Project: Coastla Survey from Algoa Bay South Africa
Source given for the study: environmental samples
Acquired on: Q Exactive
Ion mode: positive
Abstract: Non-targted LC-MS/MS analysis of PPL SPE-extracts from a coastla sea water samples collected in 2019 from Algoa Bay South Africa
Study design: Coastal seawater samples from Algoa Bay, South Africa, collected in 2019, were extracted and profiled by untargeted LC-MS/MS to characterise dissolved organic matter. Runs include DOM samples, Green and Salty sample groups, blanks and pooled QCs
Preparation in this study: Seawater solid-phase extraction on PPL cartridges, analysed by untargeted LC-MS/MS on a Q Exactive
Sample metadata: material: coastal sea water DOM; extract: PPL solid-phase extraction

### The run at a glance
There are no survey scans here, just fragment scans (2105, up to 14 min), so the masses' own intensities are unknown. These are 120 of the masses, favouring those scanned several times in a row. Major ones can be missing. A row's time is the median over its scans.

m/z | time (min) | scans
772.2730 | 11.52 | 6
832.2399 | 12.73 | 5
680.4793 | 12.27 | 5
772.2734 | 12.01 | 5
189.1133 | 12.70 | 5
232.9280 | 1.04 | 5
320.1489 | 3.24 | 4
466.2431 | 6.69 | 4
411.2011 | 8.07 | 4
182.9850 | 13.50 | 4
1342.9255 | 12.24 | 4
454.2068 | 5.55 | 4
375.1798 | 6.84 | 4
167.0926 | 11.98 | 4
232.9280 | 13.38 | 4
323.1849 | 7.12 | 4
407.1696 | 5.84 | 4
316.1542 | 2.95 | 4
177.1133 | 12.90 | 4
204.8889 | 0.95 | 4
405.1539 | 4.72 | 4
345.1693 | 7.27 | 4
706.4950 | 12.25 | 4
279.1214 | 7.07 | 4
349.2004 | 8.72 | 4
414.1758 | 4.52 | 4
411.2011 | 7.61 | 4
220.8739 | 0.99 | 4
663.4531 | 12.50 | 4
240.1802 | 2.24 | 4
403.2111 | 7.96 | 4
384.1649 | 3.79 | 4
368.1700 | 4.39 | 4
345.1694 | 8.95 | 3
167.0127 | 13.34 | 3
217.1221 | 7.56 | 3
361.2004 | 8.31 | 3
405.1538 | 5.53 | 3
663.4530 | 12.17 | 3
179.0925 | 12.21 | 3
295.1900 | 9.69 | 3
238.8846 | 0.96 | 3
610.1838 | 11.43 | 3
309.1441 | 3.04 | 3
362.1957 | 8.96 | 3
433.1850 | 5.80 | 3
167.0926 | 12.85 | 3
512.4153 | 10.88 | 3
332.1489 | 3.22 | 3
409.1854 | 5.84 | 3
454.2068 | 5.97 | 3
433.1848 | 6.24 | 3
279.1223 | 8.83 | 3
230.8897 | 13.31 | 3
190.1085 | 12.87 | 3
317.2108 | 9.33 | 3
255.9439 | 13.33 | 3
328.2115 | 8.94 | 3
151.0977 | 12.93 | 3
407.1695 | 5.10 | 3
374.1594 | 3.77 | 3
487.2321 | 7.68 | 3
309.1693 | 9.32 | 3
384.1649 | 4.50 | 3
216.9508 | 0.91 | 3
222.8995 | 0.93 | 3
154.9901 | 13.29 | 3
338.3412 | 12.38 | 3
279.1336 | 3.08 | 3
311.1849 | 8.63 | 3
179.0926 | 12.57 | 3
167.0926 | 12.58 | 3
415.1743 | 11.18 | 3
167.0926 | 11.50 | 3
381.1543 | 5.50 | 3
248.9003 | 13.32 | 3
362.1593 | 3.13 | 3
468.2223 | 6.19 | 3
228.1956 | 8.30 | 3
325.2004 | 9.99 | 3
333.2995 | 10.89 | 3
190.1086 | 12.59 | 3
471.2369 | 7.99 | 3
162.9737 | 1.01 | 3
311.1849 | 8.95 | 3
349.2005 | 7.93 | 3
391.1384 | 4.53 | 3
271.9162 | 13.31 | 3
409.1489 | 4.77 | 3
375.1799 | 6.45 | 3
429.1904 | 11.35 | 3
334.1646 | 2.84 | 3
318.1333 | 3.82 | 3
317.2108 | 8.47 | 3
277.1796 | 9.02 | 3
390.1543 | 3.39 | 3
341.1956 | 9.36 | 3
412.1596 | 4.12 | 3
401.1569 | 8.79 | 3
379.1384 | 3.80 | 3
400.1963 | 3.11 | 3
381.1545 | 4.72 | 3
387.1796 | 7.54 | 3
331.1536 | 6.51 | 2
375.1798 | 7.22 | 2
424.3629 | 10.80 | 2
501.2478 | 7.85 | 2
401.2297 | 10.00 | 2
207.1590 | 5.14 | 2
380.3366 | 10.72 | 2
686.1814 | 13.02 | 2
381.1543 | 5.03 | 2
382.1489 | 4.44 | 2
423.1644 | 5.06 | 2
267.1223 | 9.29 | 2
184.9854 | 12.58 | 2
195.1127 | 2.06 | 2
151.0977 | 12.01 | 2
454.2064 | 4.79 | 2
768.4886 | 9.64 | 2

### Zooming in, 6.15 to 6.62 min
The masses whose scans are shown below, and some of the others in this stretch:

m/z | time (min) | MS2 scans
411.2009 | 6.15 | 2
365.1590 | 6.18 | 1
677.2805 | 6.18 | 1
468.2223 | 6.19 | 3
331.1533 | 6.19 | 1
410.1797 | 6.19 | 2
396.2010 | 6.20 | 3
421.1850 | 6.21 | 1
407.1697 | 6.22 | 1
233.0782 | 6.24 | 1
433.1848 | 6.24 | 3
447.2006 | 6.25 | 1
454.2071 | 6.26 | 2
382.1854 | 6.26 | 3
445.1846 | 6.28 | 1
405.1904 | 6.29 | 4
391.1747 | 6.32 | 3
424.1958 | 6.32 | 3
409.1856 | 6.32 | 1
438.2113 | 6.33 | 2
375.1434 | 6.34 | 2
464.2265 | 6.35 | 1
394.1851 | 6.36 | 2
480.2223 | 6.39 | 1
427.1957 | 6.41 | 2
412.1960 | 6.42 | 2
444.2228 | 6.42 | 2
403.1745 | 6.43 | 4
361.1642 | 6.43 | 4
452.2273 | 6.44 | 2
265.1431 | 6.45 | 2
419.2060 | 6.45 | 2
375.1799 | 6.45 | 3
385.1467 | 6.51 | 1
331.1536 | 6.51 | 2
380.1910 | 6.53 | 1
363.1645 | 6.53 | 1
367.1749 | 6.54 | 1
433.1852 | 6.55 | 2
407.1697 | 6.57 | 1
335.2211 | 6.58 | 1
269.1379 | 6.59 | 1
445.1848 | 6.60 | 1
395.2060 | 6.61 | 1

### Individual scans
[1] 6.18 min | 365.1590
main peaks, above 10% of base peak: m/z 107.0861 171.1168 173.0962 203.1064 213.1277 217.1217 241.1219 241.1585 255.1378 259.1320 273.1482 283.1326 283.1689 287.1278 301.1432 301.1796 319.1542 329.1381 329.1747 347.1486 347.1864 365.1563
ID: Fragments: 347.1486 C19H23O6+, 329.1381 C19H21O5+, 319.1542 C18H23O5+, 301.1432 C18H21O4+, 273.1482 C17H21O3+, 255.1378 C17H19O2+. The ion is C19H25O7+.

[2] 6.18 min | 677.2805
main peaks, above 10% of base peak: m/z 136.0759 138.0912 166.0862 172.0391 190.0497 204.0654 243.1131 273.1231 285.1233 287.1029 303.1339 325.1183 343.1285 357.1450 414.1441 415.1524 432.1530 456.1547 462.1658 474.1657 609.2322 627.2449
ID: Fragments: 627.2449 C34H35N4O8+, 474.1657 C26H24N3O6+, 325.1183 C18H17N2O4+, 204.0654 C11H10NO3+. C35H41N4O10+; most likely C35H40N4O10 as [M+H]+. No structure assigned. Likely class: Tetrapyrroles and derivatives.

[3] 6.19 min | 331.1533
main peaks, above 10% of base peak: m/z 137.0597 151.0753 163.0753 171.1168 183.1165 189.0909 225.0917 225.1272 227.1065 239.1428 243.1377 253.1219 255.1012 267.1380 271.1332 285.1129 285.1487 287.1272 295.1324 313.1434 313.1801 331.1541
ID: Fragment formulas: 313.1434 C19H21O4+, 285.1487 C18H21O3+, 227.1065 C15H15O2+, 151.0753 C9H11O2+. The ion is C19H23O5+.

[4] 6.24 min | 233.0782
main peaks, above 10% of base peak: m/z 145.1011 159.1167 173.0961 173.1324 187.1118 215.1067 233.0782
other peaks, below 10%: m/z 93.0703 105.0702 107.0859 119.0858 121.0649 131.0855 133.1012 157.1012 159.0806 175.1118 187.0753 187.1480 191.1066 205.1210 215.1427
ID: C11H14NaO4+; most likely C11H14O4 as [M+Na]+. No structure assigned.

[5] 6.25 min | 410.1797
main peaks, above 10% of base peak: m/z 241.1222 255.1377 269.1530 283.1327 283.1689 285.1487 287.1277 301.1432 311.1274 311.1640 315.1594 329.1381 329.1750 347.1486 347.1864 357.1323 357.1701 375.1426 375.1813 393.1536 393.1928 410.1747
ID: C20H28NO8+; most likely C20H24O8 as [M+NH4]+. No structure assigned.

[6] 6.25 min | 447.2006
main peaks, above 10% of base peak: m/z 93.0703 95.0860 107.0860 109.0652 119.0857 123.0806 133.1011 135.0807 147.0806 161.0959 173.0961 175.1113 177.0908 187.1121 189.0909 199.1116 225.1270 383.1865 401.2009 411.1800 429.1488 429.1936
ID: C24H31O8+; most likely C24H30O8 as [M+H]+. No structure assigned.

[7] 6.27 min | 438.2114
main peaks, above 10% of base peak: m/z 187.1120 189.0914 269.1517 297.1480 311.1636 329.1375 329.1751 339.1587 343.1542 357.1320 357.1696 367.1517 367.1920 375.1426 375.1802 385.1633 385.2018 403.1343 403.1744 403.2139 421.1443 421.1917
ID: Peaks explained: 403.1744 C22H27O7+, 375.1802 C21H27O6+, 357.1696 C21H25O5+. C22H32NO8+; most likely C22H28O8 as [M+NH4]+. No structure assigned.

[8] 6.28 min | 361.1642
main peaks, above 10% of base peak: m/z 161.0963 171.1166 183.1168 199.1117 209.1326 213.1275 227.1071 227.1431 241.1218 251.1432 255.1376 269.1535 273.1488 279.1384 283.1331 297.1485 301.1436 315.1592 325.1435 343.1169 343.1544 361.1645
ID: The ion is C20H25O6+.

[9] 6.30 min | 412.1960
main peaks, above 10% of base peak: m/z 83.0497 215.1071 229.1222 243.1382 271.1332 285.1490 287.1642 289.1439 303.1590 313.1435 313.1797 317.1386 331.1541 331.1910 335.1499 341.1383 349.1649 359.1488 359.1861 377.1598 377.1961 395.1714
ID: Peaks explained: 377.1598 C20H25O7+, 359.1488 C20H23O6+. C20H30NO8+; most likely C20H26O8 as [M+NH4]+. No structure assigned.

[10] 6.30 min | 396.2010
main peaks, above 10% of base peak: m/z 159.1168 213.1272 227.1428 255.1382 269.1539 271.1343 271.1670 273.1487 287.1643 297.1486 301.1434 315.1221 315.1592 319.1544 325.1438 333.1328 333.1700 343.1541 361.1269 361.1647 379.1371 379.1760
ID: Assigned product ions: 379.1760 C20H27O7+, 361.1647 C20H25O6+, 343.1541 C20H23O5+, 315.1592 C19H23O4+. C20H30NO7+; most likely C20H26O7 as [M+NH4]+. No structure assigned.

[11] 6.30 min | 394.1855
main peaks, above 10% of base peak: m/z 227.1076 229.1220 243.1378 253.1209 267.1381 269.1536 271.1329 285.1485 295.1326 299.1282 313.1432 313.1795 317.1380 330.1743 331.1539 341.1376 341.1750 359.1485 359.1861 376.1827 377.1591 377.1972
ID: C20H28NO7+; most likely C20H24O7 as [M+NH4]+. No structure assigned.

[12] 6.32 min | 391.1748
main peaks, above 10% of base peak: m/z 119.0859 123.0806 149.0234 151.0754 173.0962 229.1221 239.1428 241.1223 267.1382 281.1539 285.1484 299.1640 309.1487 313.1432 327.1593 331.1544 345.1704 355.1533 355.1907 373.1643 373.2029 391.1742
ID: Assigned ions: 373.1643 C21H25O6+, 327.1593 C20H23O4+, 149.0234 C8H5O3+. The ion is C21H27O7+.

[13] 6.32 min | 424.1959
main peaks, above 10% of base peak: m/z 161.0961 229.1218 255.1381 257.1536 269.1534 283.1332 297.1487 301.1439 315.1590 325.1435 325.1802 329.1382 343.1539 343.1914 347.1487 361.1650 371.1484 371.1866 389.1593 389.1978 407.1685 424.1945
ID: C21H30NO8+; most likely C21H26O8 as [M+NH4]+. No structure assigned.

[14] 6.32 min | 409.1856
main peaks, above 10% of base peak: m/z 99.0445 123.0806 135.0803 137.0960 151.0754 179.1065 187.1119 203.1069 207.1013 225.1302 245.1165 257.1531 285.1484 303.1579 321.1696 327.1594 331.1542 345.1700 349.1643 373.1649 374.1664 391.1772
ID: C21H29O8+; most likely C21H28O8 as [M+H]+. No structure assigned.

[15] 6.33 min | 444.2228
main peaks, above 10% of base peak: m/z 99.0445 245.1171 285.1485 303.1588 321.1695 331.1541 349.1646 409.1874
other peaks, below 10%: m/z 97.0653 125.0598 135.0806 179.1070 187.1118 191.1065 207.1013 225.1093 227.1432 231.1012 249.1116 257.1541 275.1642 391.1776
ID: Assigned ions: 409.1874 C21H29O8+, 349.1646 C19H25O6+. C21H34NO9+; most likely C21H30O9 as [M+NH4]+. No structure assigned.

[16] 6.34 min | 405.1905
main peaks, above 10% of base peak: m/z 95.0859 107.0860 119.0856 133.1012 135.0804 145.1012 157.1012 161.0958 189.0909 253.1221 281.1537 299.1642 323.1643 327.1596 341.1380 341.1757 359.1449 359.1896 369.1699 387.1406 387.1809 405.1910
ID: C22H29O7+; most likely C22H28O7 as [M+H]+. No structure assigned.

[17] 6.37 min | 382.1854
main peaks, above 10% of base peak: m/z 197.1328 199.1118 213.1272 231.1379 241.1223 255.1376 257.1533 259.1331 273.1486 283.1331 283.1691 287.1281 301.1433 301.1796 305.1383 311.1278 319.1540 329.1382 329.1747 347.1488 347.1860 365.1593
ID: Fragments: 365.1593 C19H25O7+, 347.1488 C19H23O6+, 329.1382 C19H21O5+, 301.1433 C18H21O4+. C19H28NO7+; most likely C19H24O7 as [M+NH4]+. No structure assigned.

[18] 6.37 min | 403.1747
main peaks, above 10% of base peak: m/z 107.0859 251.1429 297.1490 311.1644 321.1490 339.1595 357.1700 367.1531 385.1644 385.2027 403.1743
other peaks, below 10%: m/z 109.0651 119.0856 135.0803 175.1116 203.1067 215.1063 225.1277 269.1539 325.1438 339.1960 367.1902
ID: The ion is C22H27O7+.

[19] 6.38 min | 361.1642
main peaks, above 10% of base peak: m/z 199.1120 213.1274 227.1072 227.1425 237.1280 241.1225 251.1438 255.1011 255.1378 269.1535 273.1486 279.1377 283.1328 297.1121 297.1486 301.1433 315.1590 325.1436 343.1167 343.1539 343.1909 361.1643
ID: The ion is C20H25O6+.

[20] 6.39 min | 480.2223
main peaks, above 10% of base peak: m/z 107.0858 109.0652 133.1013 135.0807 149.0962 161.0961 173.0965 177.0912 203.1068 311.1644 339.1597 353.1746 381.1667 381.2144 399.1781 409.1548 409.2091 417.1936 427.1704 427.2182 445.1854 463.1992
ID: The ion is C24H34NO9+.

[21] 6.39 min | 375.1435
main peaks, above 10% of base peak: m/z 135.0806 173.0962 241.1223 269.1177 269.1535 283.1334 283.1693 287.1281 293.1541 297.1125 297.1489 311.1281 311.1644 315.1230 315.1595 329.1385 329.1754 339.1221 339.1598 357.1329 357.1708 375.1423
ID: The ion is C20H23O7+. Possibly formed in the source.

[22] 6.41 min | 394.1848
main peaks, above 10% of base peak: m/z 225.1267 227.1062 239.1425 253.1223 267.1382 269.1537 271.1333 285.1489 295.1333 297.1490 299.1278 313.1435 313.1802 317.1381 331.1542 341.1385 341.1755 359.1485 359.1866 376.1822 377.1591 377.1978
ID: C20H28NO7+; most likely C20H24O7 as [M+NH4]+. No structure assigned.

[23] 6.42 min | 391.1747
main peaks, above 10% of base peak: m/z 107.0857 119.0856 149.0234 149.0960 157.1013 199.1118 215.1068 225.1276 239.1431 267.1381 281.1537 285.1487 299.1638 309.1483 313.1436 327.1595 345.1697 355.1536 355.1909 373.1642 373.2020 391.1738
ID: Peaks explained: 373.1642 C21H25O6+, 355.1536 C21H23O5+, 345.1697 C20H25O5+, 327.1595 C20H23O4+, 309.1483 C20H21O3+, 149.0234 C8H5O3+. C21H27O7+; most likely C21H26O7 as [M+H]+. No structure assigned.

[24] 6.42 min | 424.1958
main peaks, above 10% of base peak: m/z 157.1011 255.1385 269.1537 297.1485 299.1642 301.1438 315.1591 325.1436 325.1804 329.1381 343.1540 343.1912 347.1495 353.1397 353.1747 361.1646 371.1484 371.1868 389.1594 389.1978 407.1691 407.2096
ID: C21H30NO8+; most likely C21H26O8 as [M+NH4]+. No structure assigned.

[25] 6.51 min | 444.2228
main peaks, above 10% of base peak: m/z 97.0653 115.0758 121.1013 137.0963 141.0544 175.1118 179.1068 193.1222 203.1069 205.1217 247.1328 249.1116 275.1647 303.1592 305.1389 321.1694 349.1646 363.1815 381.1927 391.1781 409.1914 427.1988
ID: C21H34NO9+; most likely C21H30O9 as [M+NH4]+. No structure assigned.

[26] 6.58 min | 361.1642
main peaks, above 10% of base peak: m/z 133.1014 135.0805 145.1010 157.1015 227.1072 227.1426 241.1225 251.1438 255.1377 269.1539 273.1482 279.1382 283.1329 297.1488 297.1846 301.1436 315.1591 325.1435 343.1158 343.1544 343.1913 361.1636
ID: The ion is C20H25O6+.

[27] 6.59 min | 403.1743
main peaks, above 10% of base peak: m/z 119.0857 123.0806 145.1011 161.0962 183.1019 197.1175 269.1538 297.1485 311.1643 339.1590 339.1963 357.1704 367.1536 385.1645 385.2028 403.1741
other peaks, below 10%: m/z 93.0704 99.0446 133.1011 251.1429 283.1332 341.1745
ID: The ion is C22H27O7+.

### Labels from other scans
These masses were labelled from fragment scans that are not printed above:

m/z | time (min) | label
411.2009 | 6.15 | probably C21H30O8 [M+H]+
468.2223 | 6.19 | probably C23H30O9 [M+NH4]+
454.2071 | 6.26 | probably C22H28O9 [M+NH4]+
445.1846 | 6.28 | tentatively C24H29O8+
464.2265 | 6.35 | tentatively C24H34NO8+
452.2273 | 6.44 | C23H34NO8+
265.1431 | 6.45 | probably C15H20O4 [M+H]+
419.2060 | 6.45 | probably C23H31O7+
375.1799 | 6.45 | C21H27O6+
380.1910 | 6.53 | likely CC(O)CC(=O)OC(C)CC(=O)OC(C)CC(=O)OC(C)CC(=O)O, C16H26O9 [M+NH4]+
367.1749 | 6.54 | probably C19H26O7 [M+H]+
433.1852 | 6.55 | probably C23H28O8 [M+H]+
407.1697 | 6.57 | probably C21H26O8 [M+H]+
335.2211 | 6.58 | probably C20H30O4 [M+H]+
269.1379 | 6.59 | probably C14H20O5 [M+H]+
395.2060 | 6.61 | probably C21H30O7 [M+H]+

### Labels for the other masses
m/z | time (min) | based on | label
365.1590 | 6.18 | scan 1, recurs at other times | C19H25O7+ (perhaps background, or a peak's tail)
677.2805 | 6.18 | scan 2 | probably C35H40N4O10 [M+H]+
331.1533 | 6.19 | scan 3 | C19H23O5+
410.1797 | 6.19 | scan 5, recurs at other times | probably C20H24O8 [M+NH4]+ (perhaps background, or a peak's tail)
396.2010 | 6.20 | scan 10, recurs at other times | probably C20H26O7 [M+NH4]+ (perhaps background, or a peak's tail)
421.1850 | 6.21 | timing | probably [2M+H]+ of the molecule that gives 233.0782 (C11H14O4)
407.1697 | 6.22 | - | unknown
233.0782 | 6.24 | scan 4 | probably C11H14O4 [M+Na]+
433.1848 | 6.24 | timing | probably [M+H-H2O]+ of the molecule that gives 468.2223 (C23H30O9)
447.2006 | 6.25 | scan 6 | probably C24H30O8 [M+H]+
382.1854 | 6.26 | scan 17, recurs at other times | probably C19H24O7 [M+NH4]+ (perhaps background, or a peak's tail)
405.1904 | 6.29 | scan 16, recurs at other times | probably C22H28O7 [M+H]+ (perhaps background, or a peak's tail)
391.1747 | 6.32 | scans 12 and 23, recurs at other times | probably C21H26O7 [M+H]+ (perhaps background, or a peak's tail)
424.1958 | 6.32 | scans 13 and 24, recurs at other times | probably C21H26O8 [M+NH4]+ (perhaps background, or a peak's tail)
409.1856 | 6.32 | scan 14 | probably C21H28O8 [M+H]+
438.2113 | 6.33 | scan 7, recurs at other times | probably C22H28O8 [M+NH4]+ (perhaps background, or a peak's tail)
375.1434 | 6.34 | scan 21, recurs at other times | probably C20H23O7+ (perhaps background, or a peak's tail)
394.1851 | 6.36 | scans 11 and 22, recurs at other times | probably C20H24O7 [M+NH4]+ (perhaps background, or a peak's tail)
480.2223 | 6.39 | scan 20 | C24H34NO9+
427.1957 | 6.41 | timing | probably [M+H]+ of the molecule that gives 444.2228 (C21H30O9)
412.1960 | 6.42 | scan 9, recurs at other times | probably C20H26O8 [M+NH4]+ (perhaps background, or a peak's tail)
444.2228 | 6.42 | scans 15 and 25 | probably C21H30O9 [M+NH4]+
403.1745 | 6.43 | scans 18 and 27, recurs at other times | C22H27O7+ (perhaps background, or a peak's tail)
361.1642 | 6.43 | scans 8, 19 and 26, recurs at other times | C20H25O6+ (perhaps background, or a peak's tail)
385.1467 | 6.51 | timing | probably [M+Na]+ of the molecule that gives 380.1910 (C16H26O9)
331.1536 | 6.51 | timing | probably [M+H-2H2O]+ of the molecule that gives 367.1749 (C19H26O7)
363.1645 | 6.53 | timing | probably [M+H]+ of the molecule that gives 380.1910 (C16H26O9)
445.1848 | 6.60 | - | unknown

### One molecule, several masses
- At 6.19 min, 2 masses probably come from one molecule, C23H30O9: 468.2223 [M+NH4]+ and 433.1848 [M+H-H2O]+.
- At 6.24 min, 2 masses probably come from one molecule, C11H14O4: 233.0782 [M+Na]+ and 421.1850 [2M+H]+.
- At 6.42 min, 2 masses probably come from one molecule, C21H30O9: 444.2228 [M+NH4]+ and 427.1957 [M+H]+.
- At 6.53 min, 3 masses probably come from one molecule, likely CC(O)CC(=O)OC(C)CC(=O)OC(C)CC(=O)OC(C)CC(=O)O (C16H26O9): 380.1910 [M+NH4]+, 363.1645 [M+H]+ and 385.1467 [M+Na]+.
- At 6.54 min, 2 masses probably come from one molecule, C19H26O7: 367.1749 [M+H]+ and 331.1536 [M+H-2H2O]+.